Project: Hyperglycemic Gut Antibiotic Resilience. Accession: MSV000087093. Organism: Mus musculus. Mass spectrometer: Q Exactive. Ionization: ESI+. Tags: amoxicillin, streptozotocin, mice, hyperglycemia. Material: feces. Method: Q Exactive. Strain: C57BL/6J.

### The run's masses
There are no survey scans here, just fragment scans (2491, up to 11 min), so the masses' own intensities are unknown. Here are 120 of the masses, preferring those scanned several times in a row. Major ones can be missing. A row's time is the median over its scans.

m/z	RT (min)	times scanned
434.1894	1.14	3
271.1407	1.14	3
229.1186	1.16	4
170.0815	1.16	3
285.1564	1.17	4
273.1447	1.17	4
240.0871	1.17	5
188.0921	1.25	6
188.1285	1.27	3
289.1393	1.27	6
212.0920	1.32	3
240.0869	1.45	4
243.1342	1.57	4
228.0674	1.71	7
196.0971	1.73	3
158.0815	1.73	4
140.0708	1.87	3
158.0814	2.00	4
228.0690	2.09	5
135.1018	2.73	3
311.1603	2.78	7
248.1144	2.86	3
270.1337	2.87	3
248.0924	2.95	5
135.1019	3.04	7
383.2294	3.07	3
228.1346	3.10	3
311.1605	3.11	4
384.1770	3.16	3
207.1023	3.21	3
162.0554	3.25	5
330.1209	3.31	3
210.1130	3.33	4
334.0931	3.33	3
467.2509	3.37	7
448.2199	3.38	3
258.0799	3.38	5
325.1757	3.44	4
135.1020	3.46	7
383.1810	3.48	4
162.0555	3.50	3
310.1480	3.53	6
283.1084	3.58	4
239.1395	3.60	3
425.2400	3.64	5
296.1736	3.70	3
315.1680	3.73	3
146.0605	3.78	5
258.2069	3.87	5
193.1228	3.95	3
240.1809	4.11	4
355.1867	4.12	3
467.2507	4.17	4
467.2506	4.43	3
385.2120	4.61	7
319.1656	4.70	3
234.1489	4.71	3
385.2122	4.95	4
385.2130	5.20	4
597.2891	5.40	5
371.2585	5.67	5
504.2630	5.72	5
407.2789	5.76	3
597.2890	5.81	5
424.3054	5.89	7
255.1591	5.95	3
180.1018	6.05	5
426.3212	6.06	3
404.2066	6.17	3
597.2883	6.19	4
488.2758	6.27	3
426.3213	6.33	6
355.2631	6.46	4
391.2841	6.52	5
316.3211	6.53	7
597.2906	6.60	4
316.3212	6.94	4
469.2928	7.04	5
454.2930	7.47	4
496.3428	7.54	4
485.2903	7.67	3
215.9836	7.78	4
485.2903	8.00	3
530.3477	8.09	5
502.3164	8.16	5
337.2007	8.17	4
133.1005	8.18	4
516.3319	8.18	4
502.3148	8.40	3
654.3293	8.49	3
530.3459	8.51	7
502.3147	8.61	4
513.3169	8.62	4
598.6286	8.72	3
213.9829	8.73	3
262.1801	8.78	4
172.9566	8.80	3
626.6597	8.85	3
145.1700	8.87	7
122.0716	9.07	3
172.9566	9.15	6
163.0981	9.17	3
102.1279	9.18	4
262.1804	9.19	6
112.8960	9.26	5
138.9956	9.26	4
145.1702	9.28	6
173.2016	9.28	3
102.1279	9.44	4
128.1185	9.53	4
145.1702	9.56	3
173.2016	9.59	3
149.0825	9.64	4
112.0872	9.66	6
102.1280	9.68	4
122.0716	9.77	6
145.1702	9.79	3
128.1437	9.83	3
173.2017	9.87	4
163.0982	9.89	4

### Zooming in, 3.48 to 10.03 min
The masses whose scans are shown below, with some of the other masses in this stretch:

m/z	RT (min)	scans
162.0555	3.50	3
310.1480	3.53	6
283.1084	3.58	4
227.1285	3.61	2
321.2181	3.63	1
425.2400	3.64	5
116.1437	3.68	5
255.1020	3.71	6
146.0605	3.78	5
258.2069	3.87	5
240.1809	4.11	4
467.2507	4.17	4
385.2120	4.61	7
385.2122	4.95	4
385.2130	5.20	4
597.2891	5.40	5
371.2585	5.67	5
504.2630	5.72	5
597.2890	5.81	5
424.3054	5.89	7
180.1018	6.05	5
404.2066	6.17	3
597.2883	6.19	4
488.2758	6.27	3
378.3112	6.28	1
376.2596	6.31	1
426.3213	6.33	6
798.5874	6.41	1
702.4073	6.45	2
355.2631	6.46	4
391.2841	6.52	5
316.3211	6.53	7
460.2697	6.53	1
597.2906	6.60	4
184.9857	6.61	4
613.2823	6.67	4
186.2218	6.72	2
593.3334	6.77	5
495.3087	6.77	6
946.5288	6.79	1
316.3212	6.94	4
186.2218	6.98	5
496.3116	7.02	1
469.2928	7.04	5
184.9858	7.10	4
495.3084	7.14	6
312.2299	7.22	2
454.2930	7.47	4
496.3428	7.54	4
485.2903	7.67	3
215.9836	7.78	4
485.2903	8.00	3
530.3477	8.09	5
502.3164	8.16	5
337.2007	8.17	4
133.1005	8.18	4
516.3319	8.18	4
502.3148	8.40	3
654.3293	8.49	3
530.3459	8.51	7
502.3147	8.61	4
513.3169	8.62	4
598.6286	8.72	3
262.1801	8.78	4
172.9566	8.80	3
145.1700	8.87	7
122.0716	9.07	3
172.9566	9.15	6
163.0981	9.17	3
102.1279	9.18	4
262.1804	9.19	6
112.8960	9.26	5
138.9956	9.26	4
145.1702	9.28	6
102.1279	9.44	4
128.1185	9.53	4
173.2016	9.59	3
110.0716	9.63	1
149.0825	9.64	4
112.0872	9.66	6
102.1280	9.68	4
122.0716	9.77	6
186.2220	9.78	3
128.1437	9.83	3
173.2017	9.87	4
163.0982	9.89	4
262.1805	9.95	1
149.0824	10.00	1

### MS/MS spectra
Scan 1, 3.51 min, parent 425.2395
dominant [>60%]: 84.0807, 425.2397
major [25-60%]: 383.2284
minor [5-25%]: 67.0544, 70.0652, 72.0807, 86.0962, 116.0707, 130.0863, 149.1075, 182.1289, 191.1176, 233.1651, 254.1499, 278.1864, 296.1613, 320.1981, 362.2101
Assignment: Likely formula C20H32N4O6 ([M+H]+, ion C20H33N4O6+). (p = 0.79). Class: Carboxylic acids and derivatives.
Fragment ions:
425.2397 = C20H33N4O6+ precursor
383.2284 = C18H31N4O5+ (C2H2O lost)
296.1613 = C14H22N3O4+ (C6H11NO2 lost)
278.1864 = C15H24N3O2+ (C5H9NO4 lost)
254.1499 = C12H20N3O3+ (C8H13NO3 lost)
233.1651 = C14H21N2O+ (C6H12N2O5 lost)
191.1176 = C11H15N2O+
182.1289 = C9H16N3O+
149.1075 = C9H13N2+
130.0863 = C6H12NO2+
116.0707 = C5H10NO2+
86.0962 = C5H12N+
84.0807 = C5H10N+
72.0807 = C4H10N+
70.0652 = C4H8N+
67.0544 = C5H7+

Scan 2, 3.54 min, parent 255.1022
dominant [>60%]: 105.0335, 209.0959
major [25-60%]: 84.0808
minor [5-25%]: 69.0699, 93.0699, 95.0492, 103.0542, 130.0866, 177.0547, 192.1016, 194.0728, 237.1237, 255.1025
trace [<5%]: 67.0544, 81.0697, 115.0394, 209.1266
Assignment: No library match. No confident formula. Losses from the precursor: CH2O2 to 209.0959, C6H6 to 177.0547. Low-mass fragments fit 130.0866 C6H12NO2+, 103.0542 C8H7+, 93.0699 C7H9+, 84.0808 C5H10N+, 69.0699 C5H9+. Often a marker: 84.0808 (lysine or pipecolate immonium); isomers are possible.

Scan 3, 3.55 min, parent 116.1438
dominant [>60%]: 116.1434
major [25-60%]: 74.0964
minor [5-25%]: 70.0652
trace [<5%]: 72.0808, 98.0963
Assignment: Likely formula C7H17N ([M+H]+, ion C7H18N+). (p = 0.88).
Fragment ions:
116.1434 = C7H18N+ precursor
74.0964 = C4H12N+ (C3H6 lost)
72.0808 = C4H10N+ (C3H8 lost)
Ranked candidates for C7H17N [M+H]+:
Butylisopropylamine, CCCCNC(C)C 17%
methanidyl(dipropyl)azanium, [CH2-][NH+](CCC)CCC 3%
something else 80%

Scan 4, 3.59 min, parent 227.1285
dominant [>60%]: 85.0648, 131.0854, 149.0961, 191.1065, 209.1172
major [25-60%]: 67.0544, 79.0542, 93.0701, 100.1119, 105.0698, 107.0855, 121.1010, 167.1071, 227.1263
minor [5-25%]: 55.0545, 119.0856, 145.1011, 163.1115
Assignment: Likely 12-hydroxyjasmonic acid, O=C(O)CC1CCC(=O)C1CC=CCCO (C12H18O4, [M+H]+). (p = 0.87). Class: Fatty Acyls.
Fragment ions:
227.1263 = C12H19O4+ precursor
209.1172 = C12H17O3+ (H2O lost)
191.1065 = C12H15O2+ (2 H2O lost)
167.1071 = C10H15O2+ (piece *C1CCC(=O)C1CC=CCCO)
163.1115 = C11H15O+ (CH2O2 + H2O lost)
149.0961 = C10H13O+ (C2H6O3 lost)
145.1011 = C11H13+
131.0854 = C10H11+
121.1010 = C9H13+ (C3H6O4 lost)
119.0856 = C9H11+ (C3H8O4 lost)
107.0855 = C8H11+ (C4H8O4 lost)
105.0698 = C8H9+ (C4H10O4 lost)
93.0701 = C7H9+ (C5H10O4 lost)
85.0648 = C5H9O+ (piece *CC=CCCO)
79.0542 = C6H7+ (C6H12O4 lost)
67.0544 = C5H7+ (C7H12O4 lost)
55.0545 = C4H7+ (C8H12O4 lost)
Ranked candidates for C12H18O4 [M+H]+:
12-hydroxyjasmonic acid, O=C(O)CC1CCC(=O)C1CC=CCCO 87%
5-[2-(5-acetyloxolan-2-yl)ethyl]oxolan-2-one, CC(=O)C1CCC(CCC2CCC(=O)O2)O1 3%
something else 10%

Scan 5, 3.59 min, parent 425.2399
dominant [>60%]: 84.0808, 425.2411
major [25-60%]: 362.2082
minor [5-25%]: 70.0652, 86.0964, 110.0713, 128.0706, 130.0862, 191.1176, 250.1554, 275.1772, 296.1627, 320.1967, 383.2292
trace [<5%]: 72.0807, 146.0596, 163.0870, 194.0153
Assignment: Tentative composition C20H33N4O6+. (p = 0.51).
Fragment ions:
425.2411 = C20H33N4O6+ precursor
383.2292 = C18H31N4O5+ (C2H2O lost)
362.2082 = C19H28N3O4+ (CH5NO2 lost)
320.1967 = C17H26N3O3+ (C3H7NO3 lost)
250.1554 = C13H20N3O2+ (C7H13NO4 lost)
191.1176 = C11H15N2O+
163.0870 = C9H11N2O+
146.0596 = C9H8NO+
130.0862 = C6H12NO2+
128.0706 = C6H10NO2+
110.0713 = C5H8N3+
86.0964 = C5H12N+
84.0808 = C5H10N+
72.0807 = C4H10N+
70.0652 = C4H8N+

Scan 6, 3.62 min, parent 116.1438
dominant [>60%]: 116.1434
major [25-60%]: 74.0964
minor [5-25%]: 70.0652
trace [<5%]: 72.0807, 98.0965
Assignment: Likely formula C7H17N ([M+H]+, ion C7H18N+). (p = 0.88).
Fragment ions:
116.1434 = C7H18N+ precursor
74.0964 = C4H12N+ (C3H6 lost)
72.0807 = C4H10N+ (C3H8 lost)

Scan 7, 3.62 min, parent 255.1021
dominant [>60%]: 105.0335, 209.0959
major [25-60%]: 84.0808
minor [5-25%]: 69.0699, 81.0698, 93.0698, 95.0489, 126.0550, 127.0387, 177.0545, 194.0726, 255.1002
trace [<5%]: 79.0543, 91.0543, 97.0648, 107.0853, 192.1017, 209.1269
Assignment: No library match. No confident formula. Losses from the precursor: CH2O2 to 209.0959, C6H6 to 177.0545. Low-mass fragments fit 93.0698 C7H9+, 84.0808 C5H10N+, 81.0698 C6H9+, 69.0699 C5H9+. Often a marker: 84.0808 (lysine or pipecolate immonium); isomers are possible.

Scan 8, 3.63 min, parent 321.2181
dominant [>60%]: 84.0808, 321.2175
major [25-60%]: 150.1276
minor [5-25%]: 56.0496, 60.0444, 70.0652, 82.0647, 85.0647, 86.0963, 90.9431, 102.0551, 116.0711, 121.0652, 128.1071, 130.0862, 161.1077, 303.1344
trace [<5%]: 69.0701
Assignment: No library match. Tentative formulas, best first: C18H29N2O3+, score 0.78. If right, neutral C18H28N2O3, [M+H]+. Assuming C18H29N2O3+: peaks explained: 161.1077 C10H13N2+, 150.1276 C10H16N+, 130.0862 C6H12NO2+, 128.1071 C7H14NO+, 121.0652 C8H9O+, 116.0711 C5H10NO2+, 102.0551 C4H8NO2+, 86.0963 C5H12N+, 85.0647 C5H9O+, 84.0808 C5H10N+, 82.0647 C5H8N+, 70.0652 C4H8N+, 69.0701 C5H9+, 60.0444 C2H6NO+, 56.0496 C3H6N+.

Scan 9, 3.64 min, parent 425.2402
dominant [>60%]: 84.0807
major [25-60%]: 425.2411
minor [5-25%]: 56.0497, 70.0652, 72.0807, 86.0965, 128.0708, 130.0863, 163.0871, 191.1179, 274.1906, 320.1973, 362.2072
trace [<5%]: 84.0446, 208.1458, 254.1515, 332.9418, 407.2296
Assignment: Tentative composition C20H33N4O6+. (p = 0.51).
Fragment ions:
425.2411 = C20H33N4O6+ precursor
407.2296 = C20H31N4O5+ (H2O lost)
362.2072 = C19H28N3O4+ (CH5NO2 lost)
320.1973 = C17H26N3O3+ (C3H7NO3 lost)
274.1906 = C16H24N3O+ (C4H9NO5 lost)
191.1179 = C11H15N2O+
163.0871 = C9H11N2O+
130.0863 = C6H12NO2+
128.0708 = C6H10NO2+
86.0965 = C5H12N+
84.0807 = C5H10N+
84.0446 = C4H6NO+
72.0807 = C4H10N+
70.0652 = C4H8N+
56.0497 = C3H6N+

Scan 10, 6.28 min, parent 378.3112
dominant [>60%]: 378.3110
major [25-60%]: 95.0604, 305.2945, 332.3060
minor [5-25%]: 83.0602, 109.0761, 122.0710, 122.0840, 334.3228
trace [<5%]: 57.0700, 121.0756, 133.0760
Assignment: Composition C22H40N3O2+; not identified further. This scan alone may not settle the call. (p = 0.91).
Fragment ions:
378.3110 = C22H40N3O2+ precursor
334.3228 = C21H40N3+ (CO2 lost)
332.3060 = C21H38N3+ (CH2O2 lost)
305.2945 = C20H37N2+ (C2H3NO2 lost)
133.0760 = C8H9N2+
122.0840 = C7H10N2+•
122.0710 = C6H8N3+
121.0756 = C7H9N2+
109.0761 = C6H9N2+
95.0604 = C5H7N2+
83.0602 = C4H7N2+
57.0700 = C4H9+
Ranked candidates for C22H39N3O2 [M+H]+:
CCCCCCC=CCCCCCCCCNC(Cc1cnc[nH]1)C(=O)O (in silico) 6%
CCCCCCCCCCCCCCCC1NC(C(=O)O)Cc2[nH]cnc21 (in silico) 5%
something else 89%

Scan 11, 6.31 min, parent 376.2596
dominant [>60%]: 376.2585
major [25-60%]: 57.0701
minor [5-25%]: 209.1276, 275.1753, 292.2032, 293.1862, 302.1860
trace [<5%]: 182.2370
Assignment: Likely CC(C)(C)C(=O)Nc1cc(NC(=O)C(C)(C)C)cc(NC(=O)C(C)(C)C)c1 (C21H33N3O3, [M+H]+). (p = 0.73). Class: Benzene and substituted derivatives.
Fragment ions:
376.2585 = C21H34N3O3+ precursor
302.1860 = C17H24N3O2+ (C4H10O lost)
293.1862 = C16H25N2O3+ (C5H9N lost)
275.1753 = C16H23N2O2+ (piece *c1cc(NC(=O)C(C)(C)C)cc(NC(=O)C(C)(C)C)c1)
209.1276 = C11H17N2O2+ (C10H17NO lost)
57.0701 = C4H9+ (piece *C(C)(C)C)
Ranked candidates for C21H33N3O3 [M+H]+:
CC(C)(C)C(=O)Nc1cc(NC(=O)C(C)(C)C)cc(NC(=O)C(C)(C)C)c1 73%
something else 27%

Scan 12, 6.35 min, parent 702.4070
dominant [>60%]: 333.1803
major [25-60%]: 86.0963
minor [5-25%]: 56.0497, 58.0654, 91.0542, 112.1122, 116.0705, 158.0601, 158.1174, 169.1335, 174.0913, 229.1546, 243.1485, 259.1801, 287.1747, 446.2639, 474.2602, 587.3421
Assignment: Likely formula C36H55N5O9 ([M+H]+, ion C36H56N5O9+). (p = 0.76). Class: Carboxylic acids and derivatives.
Fragment ions:
587.3421 = C31H47N4O7+ (C5H9NO2 lost)
474.2602 = C25H36N3O6+
446.2639 = C24H36N3O5+
333.1803 = C18H25N2O4+
287.1747 = C17H23N2O2+
259.1801 = C16H23N2O+
243.1485 = C15H19N2O+
229.1546 = C11H21N2O3+
174.0913 = C11H12NO+
169.1335 = C9H17N2O+
158.1174 = C8H16NO2+
158.0601 = C10H8NO+
116.0705 = C5H10NO2+
112.1122 = C7H14N+
91.0542 = C7H7+
86.0963 = C5H12N+
58.0654 = C3H8N+
56.0497 = C3H6N+

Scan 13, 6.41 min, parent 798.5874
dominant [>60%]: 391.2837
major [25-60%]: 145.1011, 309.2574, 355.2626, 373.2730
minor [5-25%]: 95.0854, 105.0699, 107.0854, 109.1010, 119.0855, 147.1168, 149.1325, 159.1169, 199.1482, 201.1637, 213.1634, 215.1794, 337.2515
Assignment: Likely 12-Ketolithocholic acid, CC(CCC(=O)O)C1CCC2C3CCC4CC(O)CCC4(C)C3CC(=O)C12C or a close isomer (C24H38O4, [2M+NH4]+). (p = 0.78). Class: Steroids and steroid derivatives. Another ion of the same compound would help confirm this.
Fragment ions:
391.2837 = C24H39O4+
373.2730 = C24H37O3+
355.2626 = C24H35O2+
337.2515 = C24H33O+
309.2574 = C23H33+
215.1794 = C16H23+
213.1634 = C16H21+
201.1637 = C15H21+
199.1482 = C15H19+
159.1169 = C12H15+
149.1325 = C11H17+
147.1168 = C11H15+
145.1011 = C11H13+
119.0855 = C9H11+
109.1010 = C8H13+
107.0854 = C8H11+
105.0699 = C8H9+
95.0854 = C7H11+

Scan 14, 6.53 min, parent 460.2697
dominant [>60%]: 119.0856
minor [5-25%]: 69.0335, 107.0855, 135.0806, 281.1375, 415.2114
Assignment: Tentative composition C26H38NO6+. This scan alone may not settle the call. (p = 0.65).
Fragment ions:
415.2114 = C24H31O6+ (C2H7N lost)
281.1375 = C15H21O5+ (C11H17NO lost)
135.0806 = C9H11O+
119.0856 = C9H11+
107.0855 = C8H11+
69.0335 = C4H5O+

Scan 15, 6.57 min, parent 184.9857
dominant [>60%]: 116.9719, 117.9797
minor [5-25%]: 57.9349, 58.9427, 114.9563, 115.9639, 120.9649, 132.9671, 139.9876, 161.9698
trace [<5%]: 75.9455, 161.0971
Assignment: Reads as inorganic or metal-containing ion. (p = 0.80)

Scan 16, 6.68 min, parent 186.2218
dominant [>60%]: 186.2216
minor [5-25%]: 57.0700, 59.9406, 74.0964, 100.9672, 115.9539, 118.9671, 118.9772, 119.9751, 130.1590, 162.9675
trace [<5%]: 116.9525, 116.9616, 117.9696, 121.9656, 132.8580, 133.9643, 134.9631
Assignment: Composition C12H28N+; not identified further.

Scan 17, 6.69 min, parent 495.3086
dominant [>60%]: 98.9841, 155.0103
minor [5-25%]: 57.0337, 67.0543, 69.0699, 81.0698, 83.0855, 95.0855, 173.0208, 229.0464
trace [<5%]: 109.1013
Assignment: Likely formula C24H47O8P ([M+H]+, ion C24H48O8P+). (p = 0.99). Class: Glycerophospholipids.
Fragment ions:
229.0464 = C6H14O7P+
173.0208 = C3H10O6P+
155.0103 = C3H8O5P+
109.1013 = C8H13+
98.9841 = H4O4P+
95.0855 = C7H11+
83.0855 = C6H11+
81.0698 = C6H9+
69.0699 = C5H9+
67.0543 = C5H7+
57.0337 = C3H5O+

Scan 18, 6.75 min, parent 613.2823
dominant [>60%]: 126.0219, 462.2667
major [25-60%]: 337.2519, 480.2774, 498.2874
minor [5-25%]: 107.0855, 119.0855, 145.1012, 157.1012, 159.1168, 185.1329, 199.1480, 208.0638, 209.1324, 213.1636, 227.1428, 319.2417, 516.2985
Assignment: Tentatively 3-Sulfocholyltaurine, CC(CCC(=O)NCCS(=O)(=O)O)C1CCC2C3C(O)CC4CC(OS(=O)(=O)O)CCC4(C)C3CC(O)C12C or a related isomer (C26H45NO10S2, [M+NH4]+). (p = 0.52). Class: Steroids and steroid derivatives.
Fragment ions:
516.2985 = C26H46NO7S+ (H3NO3S lost)
480.2774 = C22H42NO10+ (C4H7NS2 lost)
227.1428 = C16H19O+
213.1636 = C16H21+
208.0638 = C7H14NO4S+
199.1480 = C15H19+
185.1329 = C14H17+
159.1168 = C12H15+
157.1012 = C12H13+
145.1012 = C11H13+
126.0219 = C2H8NO3S+
119.0855 = C9H11+
107.0855 = C8H11+
Ranked candidates for C26H45NO10S2 [M+NH4]+:
3-Sulfocholyltaurine, CC(CCC(=O)NCCS(=O)(=O)O)C1CCC2C3C(O)CC4CC(OS(=O)(=O)O)CCC4(C)C3CC(O)C12C 26%
CC(CCC(=O)NCCS(=O)(=O)O)C1CCC2C3C(OS(=O)(=O)O)CC4CC(O)CCC4(C)C3CC(O)C12C 16%
something else 58%

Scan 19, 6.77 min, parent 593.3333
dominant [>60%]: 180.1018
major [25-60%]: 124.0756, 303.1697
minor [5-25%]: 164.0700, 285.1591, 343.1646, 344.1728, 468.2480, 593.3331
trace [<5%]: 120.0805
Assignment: Likely Urobilinogen, CCC1=C(C)C(Cc2[nH]c(Cc3[nH]c(CC4NC(=O)C(C)=C4CC)c(C)c3CCC(=O)O)c(CCC(=O)O)c2C)NC1=O (C33H44N4O6, [M+H]+). (p = 0.70). Class: Tetrapyrroles and derivatives.
Fragment ions:
593.3331 = C33H45N4O6+ precursor
468.2480 = C26H34N3O5+ (C7H11NO lost)
344.1728 = C19H24N2O4+•
343.1646 = C19H23N2O4+
303.1697 = C17H23N2O3+
285.1591 = C17H21N2O2+
180.1018 = C10H14NO2+
164.0700 = C9H10NO2+
124.0756 = C7H10NO+
120.0805 = C8H10N+
Ranked candidates for C33H44N4O6 [M+H]+:
Urobilinogen, CCC1=C(C)C(Cc2[nH]c(Cc3[nH]c(CC4NC(=O)C(C)=C4CC)c(C)c3CCC(=O)O)c(CCC(=O)O)c2C)NC1=O 70%
CCC1=C(C)C(Cc2[nH]c(Cc3[nH]c(CC4NC(=O)C(CC)=C4C)c(C)c3CCC(=O)O)c(CCC(=O)O)c2C)NC1=O 6%
something else 24%

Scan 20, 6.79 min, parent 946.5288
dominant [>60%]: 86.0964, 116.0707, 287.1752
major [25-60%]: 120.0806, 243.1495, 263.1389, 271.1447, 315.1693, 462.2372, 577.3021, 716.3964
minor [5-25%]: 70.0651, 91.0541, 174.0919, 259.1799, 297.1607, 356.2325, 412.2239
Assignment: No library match. No confident formula. Low-mass fragments fit 120.0806 C8H10N+, 116.0707 C5H10NO2+, 91.0541 C7H7+, 86.0964 C5H12N+, 70.0651 C4H8N+. Often a marker: 120.0806 (phenylalanine immonium), 91.0541 (benzyl or tropylium), 86.0964 (leucine or isoleucine immonium); isomers are possible.

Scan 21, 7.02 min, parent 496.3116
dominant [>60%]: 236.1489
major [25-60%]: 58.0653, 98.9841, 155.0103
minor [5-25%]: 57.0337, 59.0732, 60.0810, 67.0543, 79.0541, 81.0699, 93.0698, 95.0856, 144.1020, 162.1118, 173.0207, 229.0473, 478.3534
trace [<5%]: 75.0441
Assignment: Composition C24H48O8P+; not identified further. What was isolated is the M+1 isotope of that ion.

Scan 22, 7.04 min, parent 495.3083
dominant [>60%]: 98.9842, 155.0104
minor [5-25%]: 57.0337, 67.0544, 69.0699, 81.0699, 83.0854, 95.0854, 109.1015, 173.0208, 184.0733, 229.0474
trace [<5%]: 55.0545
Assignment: Likely formula C24H47O8P ([M+H]+, ion C24H48O8P+). (p = 0.99). Class: Glycerophospholipids.
Fragment ions:
229.0474 = C6H14O7P+
173.0208 = C3H10O6P+
155.0104 = C3H8O5P+
109.1015 = C8H13+
98.9842 = H4O4P+
95.0854 = C7H11+
83.0854 = C6H11+
81.0699 = C6H9+
69.0699 = C5H9+
67.0544 = C5H7+
57.0337 = C3H5O+
55.0545 = C4H7+

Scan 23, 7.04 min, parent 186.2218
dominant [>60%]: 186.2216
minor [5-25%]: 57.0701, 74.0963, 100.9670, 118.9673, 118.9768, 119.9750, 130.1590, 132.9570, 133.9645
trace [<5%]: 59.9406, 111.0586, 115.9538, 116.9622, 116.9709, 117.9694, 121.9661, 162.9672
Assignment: Composition C12H28N+; not identified further.

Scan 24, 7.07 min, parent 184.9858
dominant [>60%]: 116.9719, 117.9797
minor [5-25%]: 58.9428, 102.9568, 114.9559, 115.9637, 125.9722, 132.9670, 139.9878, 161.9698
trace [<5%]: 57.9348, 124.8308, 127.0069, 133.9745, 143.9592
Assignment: Reads as inorganic or metal-containing ion. (p = 0.80)

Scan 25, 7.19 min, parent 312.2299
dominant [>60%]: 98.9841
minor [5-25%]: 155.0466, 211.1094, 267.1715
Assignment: Likely formula C14H31O4P ([M+NH4]+, ion C14H35NO4P+). (p = 0.72). Class: Organic phosphoric acids and derivatives.
Fragment ions:
267.1715 = C12H28O4P+ (C2H7N lost)
211.1094 = C8H20O4P+ (C6H15N lost)
155.0466 = C4H12O4P+ (C10H23N lost)
98.9841 = H4O4P+
Ranked candidates for C14H31O4P [M+NH4]+:
dibutyl hexyl phosphate, CCCCCCOP(=O)(OCCCC)OCCCC 11%
butyl ethyl octyl phosphate, CCCCCCCCOP(=O)(OCC)OCCCC 4%
something else 85%

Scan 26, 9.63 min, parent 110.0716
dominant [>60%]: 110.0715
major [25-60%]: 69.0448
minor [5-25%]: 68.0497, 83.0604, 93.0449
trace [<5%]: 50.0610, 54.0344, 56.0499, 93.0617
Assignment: Composition C5H8N3+; not identified further. (p = 1.00).
Fragment ions:
110.0715 = C5H8N3+ precursor
93.0449 = C5H5N2+ (NH3 lost)
83.0604 = C4H7N2+ (HCN lost)
69.0448 = C3H5N2+ (C2H3N lost)
68.0497 = C4H6N+ (CH2N2 lost)
56.0499 = C3H6N+ (C2H2N2 lost)
54.0344 = C3H4N+ (C2H4N2 lost)

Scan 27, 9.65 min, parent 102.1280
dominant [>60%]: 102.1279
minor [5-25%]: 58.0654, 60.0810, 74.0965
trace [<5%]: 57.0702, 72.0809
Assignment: Composition C6H16N+; not identified further. (p = 1.00). Class: Organonitrogen compounds.
Fragment ions:
102.1279 = C6H16N+ precursor
74.0965 = C4H12N+ (C2H4 lost)
72.0809 = C4H10N+ (C2H6 lost)
60.0810 = C3H10N+ (C3H6 lost)
58.0654 = C3H8N+ (C3H8 lost)
57.0702 = C4H9+ (C2H7N lost)

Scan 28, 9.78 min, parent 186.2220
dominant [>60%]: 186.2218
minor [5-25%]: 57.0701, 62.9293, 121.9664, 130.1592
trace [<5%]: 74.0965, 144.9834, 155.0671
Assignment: Composition C12H28N+; not identified further. (p = 1.00). Class: Organonitrogen compounds.
Fragment ions:
186.2218 = C12H28N+ precursor
130.1592 = C8H20N+ (C4H8 lost)
74.0965 = C4H12N+ (C8H16 lost)
57.0701 = C4H9+ (C8H19N lost)

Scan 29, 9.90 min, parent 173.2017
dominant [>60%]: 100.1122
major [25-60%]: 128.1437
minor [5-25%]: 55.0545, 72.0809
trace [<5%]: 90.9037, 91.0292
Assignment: Likely formula C10H24N2 ([M+H]+, ion C10H25N2+). (p = 0.98).
Fragment ions:
128.1437 = C8H18N+ (C2H7N lost)
100.1122 = C6H14N+ (C4H11N lost)
72.0809 = C4H10N+ (C6H15N lost)
55.0545 = C4H7+

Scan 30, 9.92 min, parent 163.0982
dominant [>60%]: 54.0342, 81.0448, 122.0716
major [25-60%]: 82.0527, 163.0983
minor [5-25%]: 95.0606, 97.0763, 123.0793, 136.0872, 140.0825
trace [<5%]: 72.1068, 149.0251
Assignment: Composition C8H11N4+; not identified further. (p = 1.00).
Fragment ions:
163.0983 = C8H11N4+ precursor
136.0872 = C7H10N3+ (HCN lost)
123.0793 = C6H9N3+•
122.0716 = C6H8N3+ (C2H3N lost)
97.0763 = C5H9N2+ (C3H2N2 lost)
95.0606 = C5H7N2+ (C3H4N2 lost)
81.0448 = C4H5N2+ (C4H6N2 lost)
54.0342 = C3H4N+ (C5H7N3 lost)

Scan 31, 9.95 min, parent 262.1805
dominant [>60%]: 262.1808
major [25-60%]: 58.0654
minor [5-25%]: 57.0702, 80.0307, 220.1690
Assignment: Composition C16H24NO2+; not identified further. (p = 0.99).
Fragment ions:
262.1808 = C16H24NO2+ precursor
220.1690 = C14H22NO+ (C2H2O lost)
58.0654 = C3H8N+
57.0702 = C4H9+

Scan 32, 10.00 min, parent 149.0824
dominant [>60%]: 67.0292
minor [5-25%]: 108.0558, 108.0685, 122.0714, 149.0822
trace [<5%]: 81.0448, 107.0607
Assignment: Composition C7H9N4+; not identified further. (p = 1.00).
Fragment ions:
149.0822 = C7H9N4+ precursor
122.0714 = C6H8N3+ (HCN lost)
108.0685 = C6H8N2+•
108.0558 = C5H6N3+ (C2H3N lost)
107.0607 = C6H7N2+ (CH2N2 lost)
81.0448 = C4H5N2+ (C3H4N2 lost)
67.0292 = C3H3N2+ (C4H6N2 lost)

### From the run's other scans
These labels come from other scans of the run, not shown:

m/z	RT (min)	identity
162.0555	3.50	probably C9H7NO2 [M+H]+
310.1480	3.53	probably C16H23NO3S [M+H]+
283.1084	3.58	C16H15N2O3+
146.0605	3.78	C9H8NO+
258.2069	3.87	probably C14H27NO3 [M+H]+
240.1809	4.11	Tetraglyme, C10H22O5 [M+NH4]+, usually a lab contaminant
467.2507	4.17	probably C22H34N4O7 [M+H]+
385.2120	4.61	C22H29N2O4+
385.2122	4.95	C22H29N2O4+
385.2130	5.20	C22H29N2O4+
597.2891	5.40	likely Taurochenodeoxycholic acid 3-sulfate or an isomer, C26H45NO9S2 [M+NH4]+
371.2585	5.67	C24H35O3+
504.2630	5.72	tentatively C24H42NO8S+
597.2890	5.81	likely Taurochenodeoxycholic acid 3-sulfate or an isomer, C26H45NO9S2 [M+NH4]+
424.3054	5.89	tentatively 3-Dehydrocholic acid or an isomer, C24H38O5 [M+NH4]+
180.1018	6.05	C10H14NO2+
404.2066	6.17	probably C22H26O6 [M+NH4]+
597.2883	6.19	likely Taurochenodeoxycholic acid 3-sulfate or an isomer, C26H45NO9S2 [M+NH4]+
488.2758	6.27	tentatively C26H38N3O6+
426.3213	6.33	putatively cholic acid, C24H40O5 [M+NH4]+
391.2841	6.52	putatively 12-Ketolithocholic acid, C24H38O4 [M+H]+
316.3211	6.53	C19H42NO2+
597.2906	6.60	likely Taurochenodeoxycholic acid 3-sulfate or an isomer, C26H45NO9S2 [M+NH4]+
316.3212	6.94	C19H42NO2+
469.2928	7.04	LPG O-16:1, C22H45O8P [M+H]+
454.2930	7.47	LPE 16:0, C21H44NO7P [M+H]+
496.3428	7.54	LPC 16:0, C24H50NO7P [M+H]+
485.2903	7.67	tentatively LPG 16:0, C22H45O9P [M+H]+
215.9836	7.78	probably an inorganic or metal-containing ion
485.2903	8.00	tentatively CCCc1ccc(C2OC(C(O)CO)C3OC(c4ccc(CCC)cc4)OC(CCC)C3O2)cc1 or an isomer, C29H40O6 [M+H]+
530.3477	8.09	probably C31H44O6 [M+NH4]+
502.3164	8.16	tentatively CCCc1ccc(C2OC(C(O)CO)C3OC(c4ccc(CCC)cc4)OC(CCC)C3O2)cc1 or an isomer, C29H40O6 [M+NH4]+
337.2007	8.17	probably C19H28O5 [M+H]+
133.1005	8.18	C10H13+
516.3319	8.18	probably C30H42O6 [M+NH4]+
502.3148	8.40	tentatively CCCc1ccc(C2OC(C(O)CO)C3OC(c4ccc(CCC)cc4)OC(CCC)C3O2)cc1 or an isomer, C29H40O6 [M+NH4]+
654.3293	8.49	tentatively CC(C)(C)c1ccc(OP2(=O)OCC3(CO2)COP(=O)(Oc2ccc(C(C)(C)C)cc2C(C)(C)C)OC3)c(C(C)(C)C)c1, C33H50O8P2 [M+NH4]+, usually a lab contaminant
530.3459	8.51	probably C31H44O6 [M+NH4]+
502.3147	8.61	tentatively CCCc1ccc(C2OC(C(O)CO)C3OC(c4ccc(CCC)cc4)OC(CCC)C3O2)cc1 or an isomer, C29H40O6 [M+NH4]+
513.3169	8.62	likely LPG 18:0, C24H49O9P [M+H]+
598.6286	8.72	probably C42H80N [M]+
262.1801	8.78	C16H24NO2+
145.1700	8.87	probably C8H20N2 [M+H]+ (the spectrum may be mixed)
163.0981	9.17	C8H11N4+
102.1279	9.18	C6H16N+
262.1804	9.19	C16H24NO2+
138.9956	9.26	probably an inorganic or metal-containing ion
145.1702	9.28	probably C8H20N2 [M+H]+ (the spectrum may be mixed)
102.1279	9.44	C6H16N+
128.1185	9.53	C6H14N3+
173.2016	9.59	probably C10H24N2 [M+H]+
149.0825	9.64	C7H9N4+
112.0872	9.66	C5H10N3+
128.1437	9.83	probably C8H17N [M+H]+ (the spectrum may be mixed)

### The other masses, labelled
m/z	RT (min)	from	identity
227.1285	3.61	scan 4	likely 12-hydroxyjasmonic acid, C12H18O4 [M+H]+
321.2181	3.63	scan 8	no label
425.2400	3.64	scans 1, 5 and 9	probably C20H32N4O6 [M+H]+
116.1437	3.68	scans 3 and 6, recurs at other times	probably C7H17N [M+H]+ (perhaps background, or a peak's tail)
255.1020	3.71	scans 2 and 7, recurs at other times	no label (perhaps background, or a peak's tail)
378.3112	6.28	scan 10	probably C22H40N3O2+
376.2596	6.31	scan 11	likely CC(C)(C)C(=O)Nc1cc(NC(=O)C(C)(C)C)cc(NC(=O)C(C)(C)C)c1, C21H33N3O3 [M+H]+, usually a lab contaminant
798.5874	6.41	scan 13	likely 12-Ketolithocholic acid or an isomer, C24H38O4 [2M+NH4]+
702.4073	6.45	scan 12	probably C36H55N5O9 [M+H]+
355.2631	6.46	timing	probably [M+H-2H2O]+ of the molecule that gives 391.2841 (putatively 12-Ketolithocholic acid)
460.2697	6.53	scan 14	tentatively C26H38NO6+
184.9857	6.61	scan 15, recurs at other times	probably an inorganic or metal-containing ion (perhaps background, or a peak's tail)
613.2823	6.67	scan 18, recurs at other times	tentatively 3-Sulfocholyltaurine or an isomer, C26H45NO10S2 [M+NH4]+ (perhaps background, or a peak's tail)
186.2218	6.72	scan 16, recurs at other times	probably C12H28N+ (perhaps background, or a peak's tail)
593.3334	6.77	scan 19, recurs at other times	likely Urobilinogen, C33H44N4O6 [M+H]+ (perhaps background, or a peak's tail)
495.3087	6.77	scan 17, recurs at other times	probably C24H47O8P [M+H]+ (perhaps background, or a peak's tail)
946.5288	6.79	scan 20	no label
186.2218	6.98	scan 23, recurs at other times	probably C12H28N+ (perhaps background, or a peak's tail)
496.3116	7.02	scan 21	perhaps an isotope peak of C24H48O8P+
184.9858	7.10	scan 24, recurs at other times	probably an inorganic or metal-containing ion (perhaps background, or a peak's tail)
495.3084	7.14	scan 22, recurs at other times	probably C24H47O8P [M+H]+ (perhaps background, or a peak's tail)
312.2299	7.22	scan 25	probably C14H31O4P [M+NH4]+
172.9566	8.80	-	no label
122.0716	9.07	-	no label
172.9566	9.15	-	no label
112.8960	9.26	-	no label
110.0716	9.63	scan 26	C5H8N3+
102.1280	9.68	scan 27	C6H16N+
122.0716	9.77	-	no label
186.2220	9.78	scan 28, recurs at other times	C12H28N+ (perhaps background, or a peak's tail)
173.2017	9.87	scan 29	probably C10H24N2 [M+H]+
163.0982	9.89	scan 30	C8H11N4+
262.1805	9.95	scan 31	C16H24NO2+
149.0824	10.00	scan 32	C7H9N4+

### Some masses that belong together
- At 6.52 min, 2 masses probably come from one molecule, putatively 12-Ketolithocholic acid (C24H38O4): 391.2841 [M+H]+ and 355.2631 [M+H-2H2O]+.